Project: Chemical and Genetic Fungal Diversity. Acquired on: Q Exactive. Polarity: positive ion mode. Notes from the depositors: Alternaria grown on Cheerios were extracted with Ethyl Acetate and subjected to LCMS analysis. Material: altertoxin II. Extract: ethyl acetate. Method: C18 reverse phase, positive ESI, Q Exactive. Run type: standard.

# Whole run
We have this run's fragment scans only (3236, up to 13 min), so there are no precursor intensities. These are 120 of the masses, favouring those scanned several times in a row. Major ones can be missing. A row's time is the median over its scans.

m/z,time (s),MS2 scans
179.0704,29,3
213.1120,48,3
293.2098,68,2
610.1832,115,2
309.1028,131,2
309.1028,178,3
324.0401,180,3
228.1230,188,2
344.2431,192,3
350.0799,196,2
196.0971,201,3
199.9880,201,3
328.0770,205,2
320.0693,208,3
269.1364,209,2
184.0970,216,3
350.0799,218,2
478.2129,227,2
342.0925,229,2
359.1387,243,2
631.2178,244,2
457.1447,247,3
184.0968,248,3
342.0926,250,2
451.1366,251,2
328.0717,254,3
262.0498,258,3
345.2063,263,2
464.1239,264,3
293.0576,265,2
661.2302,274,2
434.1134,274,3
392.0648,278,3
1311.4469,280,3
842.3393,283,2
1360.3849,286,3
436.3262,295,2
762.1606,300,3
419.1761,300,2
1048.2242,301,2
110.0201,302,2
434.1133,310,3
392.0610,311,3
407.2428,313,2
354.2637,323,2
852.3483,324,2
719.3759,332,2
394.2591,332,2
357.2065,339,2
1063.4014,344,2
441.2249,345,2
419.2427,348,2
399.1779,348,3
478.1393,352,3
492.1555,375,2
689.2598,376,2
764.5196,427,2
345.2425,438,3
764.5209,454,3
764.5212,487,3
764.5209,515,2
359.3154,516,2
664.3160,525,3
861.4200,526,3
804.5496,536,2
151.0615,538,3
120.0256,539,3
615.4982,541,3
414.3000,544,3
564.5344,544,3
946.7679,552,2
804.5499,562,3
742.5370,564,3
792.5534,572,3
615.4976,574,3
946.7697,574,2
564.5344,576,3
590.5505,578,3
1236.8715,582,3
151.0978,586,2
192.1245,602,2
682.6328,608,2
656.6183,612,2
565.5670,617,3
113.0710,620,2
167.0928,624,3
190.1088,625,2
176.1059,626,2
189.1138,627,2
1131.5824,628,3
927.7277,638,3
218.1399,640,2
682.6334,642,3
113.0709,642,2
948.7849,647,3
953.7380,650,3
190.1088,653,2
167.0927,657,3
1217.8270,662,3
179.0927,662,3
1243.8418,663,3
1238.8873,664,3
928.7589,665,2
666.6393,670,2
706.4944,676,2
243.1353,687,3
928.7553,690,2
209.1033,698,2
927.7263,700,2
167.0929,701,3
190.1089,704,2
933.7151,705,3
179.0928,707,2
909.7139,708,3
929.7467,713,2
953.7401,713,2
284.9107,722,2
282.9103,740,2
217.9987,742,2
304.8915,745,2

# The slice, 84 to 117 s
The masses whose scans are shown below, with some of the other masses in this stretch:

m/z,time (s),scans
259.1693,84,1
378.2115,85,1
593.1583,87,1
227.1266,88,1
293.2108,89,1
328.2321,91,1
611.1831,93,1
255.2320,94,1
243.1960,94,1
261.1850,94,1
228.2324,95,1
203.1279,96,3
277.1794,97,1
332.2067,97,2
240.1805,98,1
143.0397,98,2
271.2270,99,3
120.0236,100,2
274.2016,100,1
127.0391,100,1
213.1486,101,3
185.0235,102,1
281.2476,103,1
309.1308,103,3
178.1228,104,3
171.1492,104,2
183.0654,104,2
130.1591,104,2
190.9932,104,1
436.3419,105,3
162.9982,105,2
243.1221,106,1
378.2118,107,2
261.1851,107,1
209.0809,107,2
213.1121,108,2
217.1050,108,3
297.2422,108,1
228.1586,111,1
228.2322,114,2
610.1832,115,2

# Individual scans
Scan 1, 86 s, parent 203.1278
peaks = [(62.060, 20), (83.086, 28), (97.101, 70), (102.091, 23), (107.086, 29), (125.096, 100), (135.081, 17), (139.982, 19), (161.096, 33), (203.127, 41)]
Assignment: C10H19O4+; most likely C10H18O4 as [M+H]+. No structure assigned. Estimated probability 0.97.
Structure candidates for C10H18O4 [M+H]+, most likely first:
0.26 COC(=O)CCCCCCCC(=O)O
0.12 Sebacic acid, O=C(O)CCCCCCCCC(=O)O
0.62 other
Annotated peaks:
83.086 C6H11+ loss of C4H8O4
97.101 C7H13+ loss of C3H6O4
107.086 C8H11+
125.096 C8H13O+ loss of C2H6O3
135.081 C9H11O+
203.127 C10H19O4+ (precursor)

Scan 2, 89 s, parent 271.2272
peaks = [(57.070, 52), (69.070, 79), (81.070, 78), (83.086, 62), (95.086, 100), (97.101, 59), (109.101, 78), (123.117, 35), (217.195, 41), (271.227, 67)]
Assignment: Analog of FA 18:2;O; mass difference -26.0157, -C2H2. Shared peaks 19, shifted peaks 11. Formula C16H30O3, [M+H]+. The scaffold is a hypothesis.
Annotated peaks:
57.070 C4H9+
69.070 C5H9+
81.070 C6H9+ loss of C10H22O3
83.086 C6H11+ loss of C10H20O3
95.086 C7H11+ loss of C9H20O3
97.101 C7H13+ loss of C9H18O3
109.101 C8H13+ loss of C8H18O3
123.117 C9H15+ loss of C7H16O3
217.195 C16H25+ loss of 3 H2O
271.227 C16H31O3+ (precursor)

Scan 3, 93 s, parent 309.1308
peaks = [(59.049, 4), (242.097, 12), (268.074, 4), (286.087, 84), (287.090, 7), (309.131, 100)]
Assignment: Best ion formula, uncertain: C14H22NaO6+. This ion alone may not settle the call.

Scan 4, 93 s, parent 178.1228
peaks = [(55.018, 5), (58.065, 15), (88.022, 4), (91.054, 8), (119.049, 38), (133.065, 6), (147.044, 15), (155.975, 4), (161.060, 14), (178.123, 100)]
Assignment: Ion formula C11H16NO+; adduct and structure open. Estimated probability 0.94.
Structure candidates for C11H16NO [M]+, most likely first:
0.17 trimethyl(phenacyl)azanium, C[N+](C)(C)CC(=O)c1ccccc1
0.83 other
Annotated peaks:
55.018 C3H3O+ loss of C8H13N
58.065 C3H8N+ loss of C8H8O
91.054 C7H7+ loss of C4H9NO
119.049 C8H7O+ loss of C3H9N
133.065 C9H9O+ loss of C2H7N
178.123 C11H16NO+ (precursor)

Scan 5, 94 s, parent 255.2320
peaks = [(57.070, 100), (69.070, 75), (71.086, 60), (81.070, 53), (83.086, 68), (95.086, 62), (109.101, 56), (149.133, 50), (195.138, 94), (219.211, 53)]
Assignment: Ion formula C16H31O2+; adduct and structure open. Estimated probability 1.00.
Annotated peaks:
57.070 C4H9+ loss of C12H22O2
69.070 C5H9+ loss of C11H22O2
71.086 C5H11+ loss of C11H20O2
81.070 C6H9+ loss of C10H22O2
83.086 C6H11+ loss of C10H20O2
95.086 C7H11+ loss of C9H20O2
109.101 C8H13+ loss of C8H18O2
219.211 C16H27+ loss of 2 H2O

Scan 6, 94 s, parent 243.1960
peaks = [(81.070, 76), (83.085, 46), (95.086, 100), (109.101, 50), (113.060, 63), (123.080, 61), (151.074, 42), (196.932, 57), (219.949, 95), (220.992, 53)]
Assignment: C14H27O3+; most likely C14H26O3 as [M+H]+. No structure assigned. Estimated probability 0.86.
Annotated peaks:
81.070 C6H9+ loss of C8H18O3
83.085 C6H11+ loss of C8H16O3
95.086 C7H11+ loss of C7H16O3
109.101 C8H13+ loss of C6H14O3
113.060 C6H9O2+ loss of C8H18O
123.080 C8H11O+

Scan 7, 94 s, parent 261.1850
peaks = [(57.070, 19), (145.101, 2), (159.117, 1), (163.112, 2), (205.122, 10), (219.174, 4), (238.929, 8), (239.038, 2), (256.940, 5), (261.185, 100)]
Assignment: C17H25O2+; most likely C17H24O2 as [M+H]+. No structure assigned. Estimated probability 0.81.
Annotated peaks:
57.070 C4H9+
145.101 C11H13+ loss of C6H12O2
159.117 C12H15+ loss of C5H10O2
163.112 C11H15O+ loss of C6H10O
205.122 C13H17O2+ loss of C4H8
219.174 C15H23O+ loss of C2H2O
261.185 C17H25O2+ (precursor)

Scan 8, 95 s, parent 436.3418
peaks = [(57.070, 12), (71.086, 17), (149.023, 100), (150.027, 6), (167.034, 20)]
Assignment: C26H46NO4+; most likely C26H42O4 as [M+NH4]+. No structure assigned. Estimated probability 0.93. Likely class: Benzene and substituted derivatives.
Structure candidates for C26H42O4 [M+NH4]+, most likely first:
0.11 Dinonyl phthalate, CCCCCCCCCOC(=O)c1ccccc1C(=O)OCCCCCCCCC
0.05 Octyl decyl phthalate, CCCCCCCCCCOC(=O)c1ccccc1C(=O)OCCCCCCCC
0.04 1-O-heptyl 2-O-undecyl benzene-1,2-dicarboxylate, CCCCCCCCCCCOC(=O)c1ccccc1C(=O)OCCCCCCC
0.03 bis(2-ethylheptyl) benzene-1,2-dicarboxylate, CCCCCC(CC)COC(=O)c1ccccc1C(=O)OCC(CC)CCCCC
0.77 other
Annotated peaks:
57.070 C4H9+
71.086 C5H11+
149.023 C8H5O3+
167.034 C8H7O4+

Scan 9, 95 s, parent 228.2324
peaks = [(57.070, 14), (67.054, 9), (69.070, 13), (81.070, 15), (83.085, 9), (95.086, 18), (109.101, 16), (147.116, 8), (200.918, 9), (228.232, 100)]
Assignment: Best ion formula, uncertain: C14H30NO+. Estimated probability 0.86.
Structure candidates for C14H29NO [M+H]+, most likely first:
0.07 Tetradecanamide, CCCCCCCCCCCCCC(N)=O
0.93 other
Annotated peaks:
57.070 C4H9+ loss of C10H21NO
67.054 C5H7+
69.070 C5H9+ loss of C9H21NO
81.070 C6H9+
83.085 C6H11+ loss of C8H19NO
95.086 C7H11+
109.101 C8H13+
228.232 C14H30NO+ (precursor)

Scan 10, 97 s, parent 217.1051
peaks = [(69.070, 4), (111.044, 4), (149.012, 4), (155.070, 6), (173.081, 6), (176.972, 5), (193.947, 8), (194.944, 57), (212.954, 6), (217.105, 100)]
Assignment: By mass alone: 173.081 C8H13O4+, 155.070 C8H11O3+, 69.070 C5H9+.

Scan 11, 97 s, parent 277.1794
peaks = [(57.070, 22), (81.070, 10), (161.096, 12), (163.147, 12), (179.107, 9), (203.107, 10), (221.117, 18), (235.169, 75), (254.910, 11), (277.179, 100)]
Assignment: Ion formula C17H25O3+; adduct and structure open. Estimated probability 0.99.
Annotated peaks:
57.070 C4H9+
81.070 C6H9+ loss of C11H16O3
161.096 C11H13O+ loss of C6H12O2
163.147 C12H19+ loss of C5H6O3
179.107 C11H15O2+ loss of C6H10O
203.107 C13H15O2+ loss of C4H10O
221.117 C13H17O3+ loss of C4H8
235.169 C15H23O2+ loss of C2H2O
277.179 C17H25O3+ (precursor)

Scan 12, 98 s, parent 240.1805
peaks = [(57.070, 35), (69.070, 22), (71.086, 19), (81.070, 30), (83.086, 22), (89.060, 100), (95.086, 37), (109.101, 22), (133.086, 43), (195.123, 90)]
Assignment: C10H26NO5+; most likely C10H22O5 as [M+NH4]+. No structure assigned. A better scan would help confirm this. Estimated probability 0.72.
Structure candidates for C10H22O5 [M+NH4]+, most likely first:
0.14 3,6,9,12-Tetraoxatetradecan-1-ol, CCOCCOCCOCCOCCO
0.86 other
Annotated peaks:
57.070 C4H9+
69.070 C5H9+
71.086 C5H11+
81.070 C6H9+
83.086 C6H11+
89.060 C4H9O2+
95.086 C7H11+
109.101 C8H13+
195.123 C8H19O5+ loss of C2H7N

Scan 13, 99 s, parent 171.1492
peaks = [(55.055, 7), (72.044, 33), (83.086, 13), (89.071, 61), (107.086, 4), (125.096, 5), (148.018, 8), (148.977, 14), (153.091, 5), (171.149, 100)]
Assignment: C9H19N2O+; most likely C9H18N2O as [M+H]+. No structure assigned. A better scan would help confirm this. Estimated probability 0.82.
Annotated peaks:
55.055 C4H7+ loss of C5H12N2O
72.044 C3H6NO+ loss of C6H13N
83.086 C6H11+ loss of C3H8N2O
89.071 C3H9N2O+ loss of C6H10
107.086 C8H11+
125.096 C8H13O+ loss of CH6N2
171.149 C9H19N2O+ (precursor)

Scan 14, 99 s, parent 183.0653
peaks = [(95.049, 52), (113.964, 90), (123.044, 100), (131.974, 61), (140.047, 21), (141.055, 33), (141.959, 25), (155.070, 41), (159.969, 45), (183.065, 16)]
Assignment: C9H11O4+; most likely C9H10O4 as [M+H]+. No structure assigned.

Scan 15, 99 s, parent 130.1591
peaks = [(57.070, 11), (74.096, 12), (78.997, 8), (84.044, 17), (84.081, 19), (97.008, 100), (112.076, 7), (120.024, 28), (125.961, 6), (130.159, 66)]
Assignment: Best ion formula, uncertain: C8H20N+. Some main peaks are unassigned, so the spectrum may be mixed.

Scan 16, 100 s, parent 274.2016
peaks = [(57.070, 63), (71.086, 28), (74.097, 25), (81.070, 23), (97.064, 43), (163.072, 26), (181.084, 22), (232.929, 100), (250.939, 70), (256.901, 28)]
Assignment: Best ion formula, uncertain: C14H28NO4+. This ion alone may not settle the call.

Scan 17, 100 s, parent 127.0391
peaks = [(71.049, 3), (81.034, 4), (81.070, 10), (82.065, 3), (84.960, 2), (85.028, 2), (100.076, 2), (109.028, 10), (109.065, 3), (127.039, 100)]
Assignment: Ion formula C6H7O3+; adduct and structure open.

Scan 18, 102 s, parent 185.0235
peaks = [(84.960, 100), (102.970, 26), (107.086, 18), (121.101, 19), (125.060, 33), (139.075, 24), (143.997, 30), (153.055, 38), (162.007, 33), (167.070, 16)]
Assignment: Probably not a sample metabolite as such: calcium adduct ion, CaC5H9N2O3+. A better scan would help confirm this. Estimated probability 0.91.

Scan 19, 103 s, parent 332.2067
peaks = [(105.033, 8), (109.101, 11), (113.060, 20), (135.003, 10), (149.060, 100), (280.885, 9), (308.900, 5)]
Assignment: Best ion formula, uncertain: C16H30NO6+. A better scan would help confirm this. Estimated probability 0.79.
Annotated peaks:
105.033 C7H5O+
109.101 C8H13+
113.060 C6H9O2+
149.060 C9H9O2+

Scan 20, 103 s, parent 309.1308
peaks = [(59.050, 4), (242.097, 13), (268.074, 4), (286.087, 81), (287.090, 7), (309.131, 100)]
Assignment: Best ion formula, uncertain: C14H22NaO6+. This ion alone may not settle the call.

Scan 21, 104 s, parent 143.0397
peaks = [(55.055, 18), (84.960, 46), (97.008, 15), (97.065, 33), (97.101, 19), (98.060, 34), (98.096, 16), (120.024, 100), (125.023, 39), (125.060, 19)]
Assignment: By mass alone: 98.060 C5H8NO+, 97.065 C6H9O+.

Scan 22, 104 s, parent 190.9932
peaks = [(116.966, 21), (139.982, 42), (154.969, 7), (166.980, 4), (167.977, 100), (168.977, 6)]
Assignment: Likely inorganic or metal-containing ion. Estimated probability 0.80.

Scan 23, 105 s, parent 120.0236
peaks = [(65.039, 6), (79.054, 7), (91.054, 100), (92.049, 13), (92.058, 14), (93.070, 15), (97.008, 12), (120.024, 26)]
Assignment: No annotation.

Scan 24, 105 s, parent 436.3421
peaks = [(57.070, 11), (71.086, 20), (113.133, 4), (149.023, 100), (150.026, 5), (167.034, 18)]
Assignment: C26H46NO4+; most likely C26H42O4 as [M+NH4]+. No structure assigned. Estimated probability 0.93.
Structure candidates for C26H42O4 [M+NH4]+, most likely first:
0.11 Dinonyl phthalate, CCCCCCCCCOC(=O)c1ccccc1C(=O)OCCCCCCCCC
0.05 Octyl decyl phthalate, CCCCCCCCCCOC(=O)c1ccccc1C(=O)OCCCCCCCC
0.04 1-O-heptyl 2-O-undecyl benzene-1,2-dicarboxylate, CCCCCCCCCCCOC(=O)c1ccccc1C(=O)OCCCCCCC
0.03 bis(2-ethylheptyl) benzene-1,2-dicarboxylate, CCCCCC(CC)COC(=O)c1ccccc1C(=O)OCC(CC)CCCCC
0.77 other
Annotated peaks:
57.070 C4H9+
71.086 C5H11+
113.133 C8H17+
149.023 C8H5O3+
167.034 C8H7O4+

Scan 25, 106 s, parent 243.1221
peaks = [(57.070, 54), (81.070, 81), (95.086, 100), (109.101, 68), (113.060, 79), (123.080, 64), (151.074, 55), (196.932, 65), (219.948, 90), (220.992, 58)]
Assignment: C12H19O5+; most likely C12H18O5 as [M+H]+. No structure assigned. Estimated probability 0.81.
Annotated peaks:
57.070 C4H9+ loss of C8H10O5
81.070 C6H9+ loss of C6H10O5
95.086 C7H11+ loss of C5H8O5
109.101 C8H13+ loss of C4H6O5
113.060 C6H9O2+ loss of C6H10O3
123.080 C8H11O+ loss of C4H8O4

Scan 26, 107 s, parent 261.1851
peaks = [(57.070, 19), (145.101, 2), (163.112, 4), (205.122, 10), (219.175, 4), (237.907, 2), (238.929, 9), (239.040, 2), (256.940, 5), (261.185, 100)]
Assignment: C17H25O2+; most likely C17H24O2 as [M+H]+. No structure assigned. Estimated probability 0.81.
Annotated peaks:
57.070 C4H9+
145.101 C11H13+ loss of C6H12O2
163.112 C11H15O+ loss of C6H10O
205.122 C13H17O2+ loss of C4H8
219.175 C15H23O+ loss of C2H2O
261.185 C17H25O2+ (precursor)

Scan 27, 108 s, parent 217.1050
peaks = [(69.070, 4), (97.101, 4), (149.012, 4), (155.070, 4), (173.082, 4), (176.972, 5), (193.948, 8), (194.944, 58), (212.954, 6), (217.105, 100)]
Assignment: Best ion formula, uncertain: C9H14N4NaO+. The call may need more than this one scan.

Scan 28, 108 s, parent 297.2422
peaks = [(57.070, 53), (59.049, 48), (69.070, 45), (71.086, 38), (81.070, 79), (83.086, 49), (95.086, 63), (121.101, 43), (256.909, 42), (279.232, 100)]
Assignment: Ion formula C18H33O3+; adduct and structure open. Estimated probability 1.00.
Annotated peaks:
57.070 C4H9+
59.049 C3H7O+
69.070 C5H9+
71.086 C5H11+
81.070 C6H9+
83.086 C6H11+
95.086 C7H11+
121.101 C9H13+ loss of C9H20O3
279.232 C18H31O2+ loss of H2O

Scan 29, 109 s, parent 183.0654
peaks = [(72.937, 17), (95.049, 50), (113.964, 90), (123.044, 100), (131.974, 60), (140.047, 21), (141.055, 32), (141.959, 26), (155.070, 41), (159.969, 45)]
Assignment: C9H11O4+; most likely C9H10O4 as [M+H]+. No structure assigned.

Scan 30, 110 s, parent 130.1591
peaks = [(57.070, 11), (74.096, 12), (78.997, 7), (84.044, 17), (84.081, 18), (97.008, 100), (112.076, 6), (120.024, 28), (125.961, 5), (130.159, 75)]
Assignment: Best ion formula, uncertain: C8H20N+. Some main peaks are unassigned, so the spectrum may be mixed.

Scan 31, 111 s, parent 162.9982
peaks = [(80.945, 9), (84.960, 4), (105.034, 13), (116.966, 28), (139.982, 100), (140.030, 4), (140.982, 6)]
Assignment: Likely inorganic or metal-containing ion. Estimated probability 0.80.

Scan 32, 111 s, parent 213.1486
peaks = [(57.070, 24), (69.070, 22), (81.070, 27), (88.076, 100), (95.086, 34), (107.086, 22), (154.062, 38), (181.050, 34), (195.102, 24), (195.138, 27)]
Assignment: C12H21O3+; most likely C12H20O3 as [M+H]+. No structure assigned. Estimated probability 0.91.
Annotated peaks:
57.070 C4H9+ loss of C8H12O3
69.070 C5H9+ loss of C7H12O3
81.070 C6H9+ loss of C6H12O3
95.086 C7H11+ loss of C5H10O3
107.086 C8H11+ loss of C4H10O3
195.138 C12H19O2+ loss of H2O

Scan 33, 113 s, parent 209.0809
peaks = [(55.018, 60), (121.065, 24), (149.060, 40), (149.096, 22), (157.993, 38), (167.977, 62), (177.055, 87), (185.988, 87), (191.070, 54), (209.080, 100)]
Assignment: Ion formula C11H13O4+; adduct and structure open. Estimated probability 1.00.
Annotated peaks:
55.018 C3H3O+ loss of C8H10O3
121.065 C8H9O+ loss of C3H4O3
149.060 C9H9O2+ loss of C2H4O2
177.055 C10H9O3+ loss of CH4O
191.070 C11H11O3+ loss of H2O
209.080 C11H13O4+ (precursor)

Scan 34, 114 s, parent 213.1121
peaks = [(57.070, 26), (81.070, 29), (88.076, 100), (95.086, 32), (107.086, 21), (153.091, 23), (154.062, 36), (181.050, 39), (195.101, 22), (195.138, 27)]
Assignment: C11H17O4+; most likely C11H16O4 as [M+H]+. No structure assigned. Estimated probability 0.94.
Annotated peaks:
57.070 C4H9+ loss of C7H8O4
81.070 C6H9+ loss of C5H8O4
95.086 C7H11+ loss of C4H6O4
107.086 C8H11+ loss of C3H6O4
153.091 C9H13O2+ loss of C2H4O2
154.062 C8H10O3+•
195.101 C11H15O3+ loss of H2O

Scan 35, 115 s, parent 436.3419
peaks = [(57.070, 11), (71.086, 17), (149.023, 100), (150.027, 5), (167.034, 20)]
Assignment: C26H46NO4+; most likely C26H42O4 as [M+NH4]+. No structure assigned. Estimated probability 0.93.
Structure candidates for C26H42O4 [M+NH4]+, most likely first:
0.11 Dinonyl phthalate, CCCCCCCCCOC(=O)c1ccccc1C(=O)OCCCCCCCCC
0.05 Octyl decyl phthalate, CCCCCCCCCCOC(=O)c1ccccc1C(=O)OCCCCCCCC
0.04 1-O-heptyl 2-O-undecyl benzene-1,2-dicarboxylate, CCCCCCCCCCCOC(=O)c1ccccc1C(=O)OCCCCCCC
0.03 bis(2-ethylheptyl) benzene-1,2-dicarboxylate, CCCCCC(CC)COC(=O)c1ccccc1C(=O)OCC(CC)CCCCC
0.77 other
Annotated peaks:
57.070 C4H9+
71.086 C5H11+
149.023 C8H5O3+
167.034 C8H7O4+

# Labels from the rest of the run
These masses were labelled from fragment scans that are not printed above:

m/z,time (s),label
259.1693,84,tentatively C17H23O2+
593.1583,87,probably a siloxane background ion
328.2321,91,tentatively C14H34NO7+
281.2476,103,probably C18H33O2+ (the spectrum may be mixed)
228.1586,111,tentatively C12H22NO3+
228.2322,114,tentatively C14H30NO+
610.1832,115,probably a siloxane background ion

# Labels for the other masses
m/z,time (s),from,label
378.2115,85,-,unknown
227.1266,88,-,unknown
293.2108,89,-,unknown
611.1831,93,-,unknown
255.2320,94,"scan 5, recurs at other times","C16H31O2+ (perhaps background, or a peak's tail)"
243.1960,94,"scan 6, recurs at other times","probably C14H26O3 [M+H]+ (perhaps background, or a peak's tail)"
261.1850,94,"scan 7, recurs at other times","probably C17H24O2 [M+H]+ (perhaps background, or a peak's tail)"
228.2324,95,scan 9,tentatively C14H30NO+
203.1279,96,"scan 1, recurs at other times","probably C10H18O4 [M+H]+ (perhaps background, or a peak's tail)"
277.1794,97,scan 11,C17H25O3+
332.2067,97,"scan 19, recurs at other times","tentatively C16H30NO6+ (perhaps background, or a peak's tail)"
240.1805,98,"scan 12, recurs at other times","probably C10H22O5 [M+NH4]+ (perhaps background, or a peak's tail)"
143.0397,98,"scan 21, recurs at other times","unknown (perhaps background, or a peak's tail)"
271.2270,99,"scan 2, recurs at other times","probably C16H30O3 [M+H]+ (perhaps background, or a peak's tail)"
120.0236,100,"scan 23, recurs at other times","unknown (perhaps background, or a peak's tail)"
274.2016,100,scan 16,tentatively C14H28NO4+
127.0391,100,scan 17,probably C6H7O3+
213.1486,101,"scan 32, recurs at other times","probably C12H20O3 [M+H]+ (perhaps background, or a peak's tail)"
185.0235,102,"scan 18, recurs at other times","probably a calcium adduct ion (perhaps background, or a peak's tail)"
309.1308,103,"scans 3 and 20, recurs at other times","tentatively C14H22NaO6+ (perhaps background, or a peak's tail)"
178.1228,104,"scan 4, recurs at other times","C11H16NO+ (perhaps background, or a peak's tail)"
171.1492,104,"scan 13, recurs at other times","probably C9H18N2O [M+H]+ (perhaps background, or a peak's tail)"
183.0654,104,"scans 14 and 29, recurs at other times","probably C9H10O4 [M+H]+ (perhaps background, or a peak's tail)"
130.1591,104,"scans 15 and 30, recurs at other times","tentatively C8H20N+ (the spectrum may be mixed) (perhaps background, or a peak's tail)"
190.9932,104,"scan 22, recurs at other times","probably an inorganic or metal-containing ion (perhaps background, or a peak's tail)"
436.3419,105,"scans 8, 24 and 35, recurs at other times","probably C26H42O4 [M+NH4]+ (perhaps background, or a peak's tail)"
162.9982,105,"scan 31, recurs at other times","probably an inorganic or metal-containing ion (perhaps background, or a peak's tail)"
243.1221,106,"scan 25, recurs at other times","probably C12H18O5 [M+H]+ (perhaps background, or a peak's tail)"
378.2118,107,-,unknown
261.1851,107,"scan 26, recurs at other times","probably C17H24O2 [M+H]+ (perhaps background, or a peak's tail)"
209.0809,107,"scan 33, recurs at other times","C11H13O4+ (perhaps background, or a peak's tail)"
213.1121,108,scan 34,probably C11H16O4 [M+H]+
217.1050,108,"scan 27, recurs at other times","tentatively C9H14N4NaO+ (perhaps background, or a peak's tail)"
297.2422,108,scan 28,C18H33O3+